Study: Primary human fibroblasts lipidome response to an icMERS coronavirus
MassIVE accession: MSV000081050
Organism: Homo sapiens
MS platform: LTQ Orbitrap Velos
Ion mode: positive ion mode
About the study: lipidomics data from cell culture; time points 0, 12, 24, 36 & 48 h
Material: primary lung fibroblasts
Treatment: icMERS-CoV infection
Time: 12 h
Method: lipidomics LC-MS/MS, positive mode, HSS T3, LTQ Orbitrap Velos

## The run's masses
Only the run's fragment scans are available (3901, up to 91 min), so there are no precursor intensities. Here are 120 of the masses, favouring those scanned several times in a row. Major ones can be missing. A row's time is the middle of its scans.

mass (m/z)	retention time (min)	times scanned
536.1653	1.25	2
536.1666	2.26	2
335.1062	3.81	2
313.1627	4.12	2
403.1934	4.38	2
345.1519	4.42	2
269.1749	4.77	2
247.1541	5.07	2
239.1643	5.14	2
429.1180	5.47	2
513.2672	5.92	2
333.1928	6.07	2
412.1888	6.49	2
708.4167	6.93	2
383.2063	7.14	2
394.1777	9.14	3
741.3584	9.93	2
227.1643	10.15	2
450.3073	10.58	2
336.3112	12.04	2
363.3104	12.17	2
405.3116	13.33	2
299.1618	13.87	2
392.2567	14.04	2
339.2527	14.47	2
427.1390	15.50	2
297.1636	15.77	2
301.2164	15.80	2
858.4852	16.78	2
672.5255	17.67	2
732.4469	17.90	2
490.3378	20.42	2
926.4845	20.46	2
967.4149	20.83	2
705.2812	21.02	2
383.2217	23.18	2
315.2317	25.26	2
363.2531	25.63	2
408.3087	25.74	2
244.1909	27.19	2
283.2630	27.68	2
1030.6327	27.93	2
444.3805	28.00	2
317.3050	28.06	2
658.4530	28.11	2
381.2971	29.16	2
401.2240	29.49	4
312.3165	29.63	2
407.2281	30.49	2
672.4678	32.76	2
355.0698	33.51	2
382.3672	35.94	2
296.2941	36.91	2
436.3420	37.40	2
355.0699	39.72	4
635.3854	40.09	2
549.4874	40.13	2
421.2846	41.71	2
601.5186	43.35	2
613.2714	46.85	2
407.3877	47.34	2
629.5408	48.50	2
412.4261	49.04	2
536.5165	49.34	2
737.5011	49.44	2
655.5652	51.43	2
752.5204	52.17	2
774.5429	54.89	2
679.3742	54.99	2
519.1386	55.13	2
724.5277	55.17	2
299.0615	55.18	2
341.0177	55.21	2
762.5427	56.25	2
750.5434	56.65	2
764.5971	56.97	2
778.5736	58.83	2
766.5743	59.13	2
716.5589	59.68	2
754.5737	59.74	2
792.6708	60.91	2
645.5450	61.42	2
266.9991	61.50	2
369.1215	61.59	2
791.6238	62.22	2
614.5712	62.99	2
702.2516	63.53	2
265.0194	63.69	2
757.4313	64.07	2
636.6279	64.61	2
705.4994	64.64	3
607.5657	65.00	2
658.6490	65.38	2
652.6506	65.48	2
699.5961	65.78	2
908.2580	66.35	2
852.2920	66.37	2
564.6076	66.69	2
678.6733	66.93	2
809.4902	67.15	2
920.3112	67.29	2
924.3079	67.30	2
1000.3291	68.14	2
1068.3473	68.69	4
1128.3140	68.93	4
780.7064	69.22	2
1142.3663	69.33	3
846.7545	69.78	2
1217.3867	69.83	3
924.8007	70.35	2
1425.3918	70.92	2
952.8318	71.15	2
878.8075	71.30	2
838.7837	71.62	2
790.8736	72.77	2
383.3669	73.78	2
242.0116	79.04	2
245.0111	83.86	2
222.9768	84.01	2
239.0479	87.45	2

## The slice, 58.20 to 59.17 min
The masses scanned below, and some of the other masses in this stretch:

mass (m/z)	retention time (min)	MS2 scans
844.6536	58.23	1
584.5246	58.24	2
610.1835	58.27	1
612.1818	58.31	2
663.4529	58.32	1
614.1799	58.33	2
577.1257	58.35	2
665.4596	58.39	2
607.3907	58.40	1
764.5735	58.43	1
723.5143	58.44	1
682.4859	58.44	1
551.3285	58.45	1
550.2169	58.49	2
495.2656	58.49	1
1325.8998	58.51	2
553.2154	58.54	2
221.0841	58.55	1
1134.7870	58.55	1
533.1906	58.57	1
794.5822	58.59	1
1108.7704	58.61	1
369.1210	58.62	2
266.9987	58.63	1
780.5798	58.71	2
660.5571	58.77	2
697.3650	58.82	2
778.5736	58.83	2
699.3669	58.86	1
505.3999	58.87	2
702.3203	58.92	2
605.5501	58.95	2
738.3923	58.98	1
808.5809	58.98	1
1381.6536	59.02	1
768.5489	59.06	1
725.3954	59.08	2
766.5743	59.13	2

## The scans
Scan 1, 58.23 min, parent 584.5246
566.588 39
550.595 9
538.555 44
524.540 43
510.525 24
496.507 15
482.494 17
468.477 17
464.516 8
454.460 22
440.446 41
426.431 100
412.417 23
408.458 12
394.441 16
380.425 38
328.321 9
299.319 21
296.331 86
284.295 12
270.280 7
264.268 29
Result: Ion formula C35H70NO5+; adduct and structure open. Likely class: Glycerolipids.
Annotated peaks:
  m/z 264.268 C18H34N+
  m/z 270.280 C17H36NO+
  m/z 284.295 C18H38NO+
  m/z 296.331 C20H42N+
  m/z 328.321 C20H42NO2+
  m/z 380.425 C26H54N+
  m/z 394.441 C27H56N+
  m/z 426.431 C27H56NO2+
  m/z 440.446 C28H58NO2+
  m/z 454.460 C29H60NO2+
  m/z 468.477 C30H62NO2+
  m/z 482.494 C31H64NO2+
  m/z 496.507 C32H66NO2+
  m/z 510.525 C33H68NO2+

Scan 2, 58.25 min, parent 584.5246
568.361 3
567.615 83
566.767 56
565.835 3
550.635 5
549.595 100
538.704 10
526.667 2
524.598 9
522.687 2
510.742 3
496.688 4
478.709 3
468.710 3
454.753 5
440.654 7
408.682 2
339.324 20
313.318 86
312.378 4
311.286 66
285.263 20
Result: Tentative composition C35H70NO5+. Much of the strong signal is not assigned to this ion.

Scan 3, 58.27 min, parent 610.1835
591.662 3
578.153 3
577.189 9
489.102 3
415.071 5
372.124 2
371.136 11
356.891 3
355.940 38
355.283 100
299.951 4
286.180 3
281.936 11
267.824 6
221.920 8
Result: Reads as siloxane background ion. This scan alone may not settle the call.

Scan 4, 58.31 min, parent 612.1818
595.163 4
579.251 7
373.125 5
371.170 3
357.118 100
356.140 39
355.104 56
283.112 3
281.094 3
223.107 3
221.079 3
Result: Formula candidates: C29H30N3O12+, score 0.13.

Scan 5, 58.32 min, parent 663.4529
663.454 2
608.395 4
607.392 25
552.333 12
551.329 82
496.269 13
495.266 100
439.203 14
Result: Tentatively Tris(2,4-di-tert-butylphenyl)phosphate, CC(C)(C)c1ccc(OP(=O)(Oc2ccc(C(C)(C)C)cc2C(C)(C)C)Oc2ccc(C(C)(C)C)cc2C(C)(C)C)c(C(C)(C)C)c1 (C42H63O4P, [M+H]+). Likely class: Organic phosphoric acids and derivatives.
Candidates for C42H63O4P [M+H]+, with the chance of each:
  Tris(2,4-di-tert-butylphenyl)phosphate, CC(C)(C)c1ccc(OP(=O)(Oc2ccc(C(C)(C)C)cc2C(C)(C)C)Oc2ccc(C(C)(C)C)cc2C(C)(C)C)c(C(C)(C)C)c1 0.64
  other 0.36
Annotated peaks:
  m/z 439.203 C26H32O4P+
  m/z 495.266 C30H40O4P+
  m/z 551.329 C34H48O4P+
  m/z 607.392 C38H56O4P+
  m/z 663.454 precursor

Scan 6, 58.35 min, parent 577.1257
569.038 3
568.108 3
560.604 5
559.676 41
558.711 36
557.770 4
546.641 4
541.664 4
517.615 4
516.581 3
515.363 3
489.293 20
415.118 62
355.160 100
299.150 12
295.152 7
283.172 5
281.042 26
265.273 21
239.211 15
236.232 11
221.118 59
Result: Reads as siloxane background ion. This scan alone may not settle the call.

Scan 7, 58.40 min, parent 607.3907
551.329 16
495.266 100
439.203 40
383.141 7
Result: Likely formula C38H55O4P ([M+H]+, ion C38H56O4P+). Likely class: Organic phosphoric acids and derivatives.
Candidates for C38H55O4P [M+H]+, with the chance of each:
  CC(C)(C)c1ccc(OP(=O)(Oc2ccc(C(C)(C)C)cc2C(C)(C)C)Oc2ccc(C(C)(C)C)cc2C(C)(C)C)cc1 (in silico) 0.16
  (2-tert-butylphenyl) bis(2,4-ditert-butylphenyl) phosphate, CC(C)(C)c1ccc(OP(=O)(Oc2ccccc2C(C)(C)C)Oc2ccc(C(C)(C)C)cc2C(C)(C)C)c(C(C)(C)C)c1 0.04
  other 0.80
Annotated peaks:
  m/z 383.141 C22H24O4P+
  m/z 439.203 C26H32O4P+
  m/z 495.266 C30H40O4P+
  m/z 551.329 C34H48O4P+

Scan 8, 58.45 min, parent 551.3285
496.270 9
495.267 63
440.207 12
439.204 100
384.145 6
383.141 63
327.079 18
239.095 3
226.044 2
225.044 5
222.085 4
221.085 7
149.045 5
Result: [M+H]+ of C34H47O4P; a weak lead is bis(2,4-ditert-butylphenyl) phenyl phosphate, CC(C)(C)c1ccc(OP(=O)(Oc2ccccc2)Oc2ccc(C(C)(C)C)cc2C(C)(C)C)c(C(C)(C)C)c1 or something close to it.
Candidates for C34H47O4P [M+H]+, with the chance of each:
  bis(2,4-ditert-butylphenyl) phenyl phosphate, CC(C)(C)c1ccc(OP(=O)(Oc2ccccc2)Oc2ccc(C(C)(C)C)cc2C(C)(C)C)c(C(C)(C)C)c1 0.33
  other 0.67
Annotated peaks:
  m/z 327.079 C18H16O4P+
  m/z 383.141 C22H24O4P+
  m/z 439.204 C26H32O4P+
  m/z 495.267 C30H40O4P+

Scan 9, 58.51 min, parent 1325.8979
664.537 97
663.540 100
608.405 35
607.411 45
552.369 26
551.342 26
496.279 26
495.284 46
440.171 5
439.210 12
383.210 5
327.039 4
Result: Tentative composition C84H127O8P2+. Another ion of the same compound would help confirm this. Much of the strong signal is not assigned to this ion.

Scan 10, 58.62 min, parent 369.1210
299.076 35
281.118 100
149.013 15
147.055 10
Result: Reads as siloxane background ion. This scan alone may not settle the call.

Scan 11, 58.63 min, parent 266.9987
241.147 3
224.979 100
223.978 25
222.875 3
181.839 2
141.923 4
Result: Reads as inorganic or metal-containing ion.

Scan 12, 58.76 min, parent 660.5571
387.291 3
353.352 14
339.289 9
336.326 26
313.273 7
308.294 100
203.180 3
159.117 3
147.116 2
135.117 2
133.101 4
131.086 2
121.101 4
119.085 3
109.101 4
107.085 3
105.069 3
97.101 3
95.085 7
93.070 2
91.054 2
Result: Ion formula C41H74NO5+; adduct and structure open. Likely class: Glycerolipids.
Annotated peaks:
  m/z 95.085 C7H11+
  m/z 109.101 C8H13+
  m/z 121.101 C9H13+
  m/z 308.294 C20H38NO+
  m/z 313.273 C19H37O3+
  m/z 336.326 C22H42NO+
  m/z 339.289 C21H39O3+

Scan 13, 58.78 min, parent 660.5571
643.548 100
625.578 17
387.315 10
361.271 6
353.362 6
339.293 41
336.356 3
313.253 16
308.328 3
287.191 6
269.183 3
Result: Tentative composition C41H74NO5+.

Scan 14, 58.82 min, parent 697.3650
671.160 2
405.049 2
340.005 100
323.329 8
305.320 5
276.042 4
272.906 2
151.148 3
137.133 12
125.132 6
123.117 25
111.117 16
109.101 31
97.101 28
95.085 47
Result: Fragments with one fitting formula: 137.133 C10H17+, 125.132 C9H17+, 123.117 C9H15+, 111.117 C8H15+, 109.101 C8H13+, 97.101 C7H13+, 95.085 C7H11+.

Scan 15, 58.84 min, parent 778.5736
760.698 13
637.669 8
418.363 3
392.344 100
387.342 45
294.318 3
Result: Tentative composition C45H81NO7P+.

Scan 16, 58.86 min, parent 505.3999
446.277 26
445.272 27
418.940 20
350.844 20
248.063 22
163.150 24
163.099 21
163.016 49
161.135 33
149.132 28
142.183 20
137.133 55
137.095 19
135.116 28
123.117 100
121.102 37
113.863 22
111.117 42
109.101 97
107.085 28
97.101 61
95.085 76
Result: Fragments with one fitting formula: 149.132 C11H17+, 135.116 C10H15+, 123.117 C9H15+, 121.102 C9H13+, 111.117 C8H15+, 109.101 C8H13+, 107.085 C8H11+, 97.101 C7H13+, 95.085 C7H11+. Formula candidates: C30H53N2O4+, score 0.29.

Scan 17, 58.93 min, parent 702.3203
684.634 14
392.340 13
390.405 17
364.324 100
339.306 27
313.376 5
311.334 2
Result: No annotation.

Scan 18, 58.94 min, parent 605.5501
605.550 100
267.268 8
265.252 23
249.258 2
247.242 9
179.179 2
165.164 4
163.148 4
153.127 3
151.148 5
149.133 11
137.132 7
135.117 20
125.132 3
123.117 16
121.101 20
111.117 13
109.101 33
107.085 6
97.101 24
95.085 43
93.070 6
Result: Ion formula C39H73O4+; adduct and structure open. Likely class: Glycerolipids.
Annotated peaks:
  m/z 93.070 C7H9+
  m/z 95.085 C7H11+
  m/z 97.101 C7H13+
  m/z 107.085 C8H11+
  m/z 109.101 C8H13+
  m/z 111.117 C8H15+
  m/z 121.101 C9H13+
  m/z 123.117 C9H15+
  m/z 125.132 C9H17+
  m/z 135.117 C10H15+
  m/z 137.132 C10H17+
  m/z 149.133 C11H17+
  m/z 151.148 C11H19+
  m/z 153.127 C10H17O+
  m/z 163.148 C12H19+
  m/z 165.164 C12H21+
  m/z 179.179 C13H23+
  m/z 247.242 C18H31+
  m/z 249.258 C18H33+
  m/z 265.252 C18H33O+
  m/z 267.268 C18H35O+
  m/z 605.550 precursor

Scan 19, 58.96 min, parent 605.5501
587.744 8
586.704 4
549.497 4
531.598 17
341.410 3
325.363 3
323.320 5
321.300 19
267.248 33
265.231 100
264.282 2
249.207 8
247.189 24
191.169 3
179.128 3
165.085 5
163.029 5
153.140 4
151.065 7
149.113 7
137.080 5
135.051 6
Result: Tentative composition C39H73O4+. Much of the strong signal is not assigned to this ion.

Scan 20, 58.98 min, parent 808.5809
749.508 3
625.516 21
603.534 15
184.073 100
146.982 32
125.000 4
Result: Tentative composition C44H84NNaO8P+. Likely class: Glycerophospholipids. This scan alone may not settle the call.
Annotated peaks:
  m/z 146.982 C2H5NaO4P+

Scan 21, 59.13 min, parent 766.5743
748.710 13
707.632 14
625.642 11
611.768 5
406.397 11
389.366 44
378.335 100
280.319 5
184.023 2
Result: Ion formula C44H81NO7P+; adduct and structure open. This scan alone may not settle the call.

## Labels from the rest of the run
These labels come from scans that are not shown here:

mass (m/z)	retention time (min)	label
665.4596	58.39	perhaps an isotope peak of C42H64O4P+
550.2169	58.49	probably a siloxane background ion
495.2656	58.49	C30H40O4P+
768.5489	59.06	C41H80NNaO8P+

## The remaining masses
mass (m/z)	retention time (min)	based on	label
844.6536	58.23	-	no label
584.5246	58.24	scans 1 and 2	C35H70NO5+
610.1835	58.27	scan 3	probably a siloxane background ion
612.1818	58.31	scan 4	no label
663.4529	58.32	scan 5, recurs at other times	tentatively Tris(2,4-di-tert-butylphenyl)phosphate, C42H63O4P [M+H]+, usually a lab contaminant (perhaps background, or a peak's tail)
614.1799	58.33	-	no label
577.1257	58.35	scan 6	probably a siloxane background ion
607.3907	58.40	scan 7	probably C38H55O4P [M+H]+
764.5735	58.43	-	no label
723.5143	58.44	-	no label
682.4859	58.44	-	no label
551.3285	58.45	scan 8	tentatively bis(2,4-ditert-butylphenyl) phenyl phosphate or an isomer, C34H47O4P [M+H]+, usually a lab contaminant
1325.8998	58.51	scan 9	tentatively C84H127O8P2+ (the spectrum may be mixed)
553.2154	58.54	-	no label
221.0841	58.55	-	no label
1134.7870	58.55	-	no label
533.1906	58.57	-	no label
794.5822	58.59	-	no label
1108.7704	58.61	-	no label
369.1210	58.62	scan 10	probably a siloxane background ion
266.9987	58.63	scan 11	probably an inorganic or metal-containing ion
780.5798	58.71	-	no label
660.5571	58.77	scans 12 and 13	C41H74NO5+
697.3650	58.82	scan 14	no label
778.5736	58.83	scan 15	tentatively C45H81NO7P+
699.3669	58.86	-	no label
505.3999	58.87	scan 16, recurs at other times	no label (perhaps background, or a peak's tail)
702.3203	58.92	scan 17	no label
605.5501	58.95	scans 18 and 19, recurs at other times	C39H73O4+ (perhaps background, or a peak's tail)
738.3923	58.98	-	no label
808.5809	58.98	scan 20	tentatively C44H84NNaO8P+
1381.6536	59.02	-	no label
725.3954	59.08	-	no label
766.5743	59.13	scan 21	probably C44H81NO7P+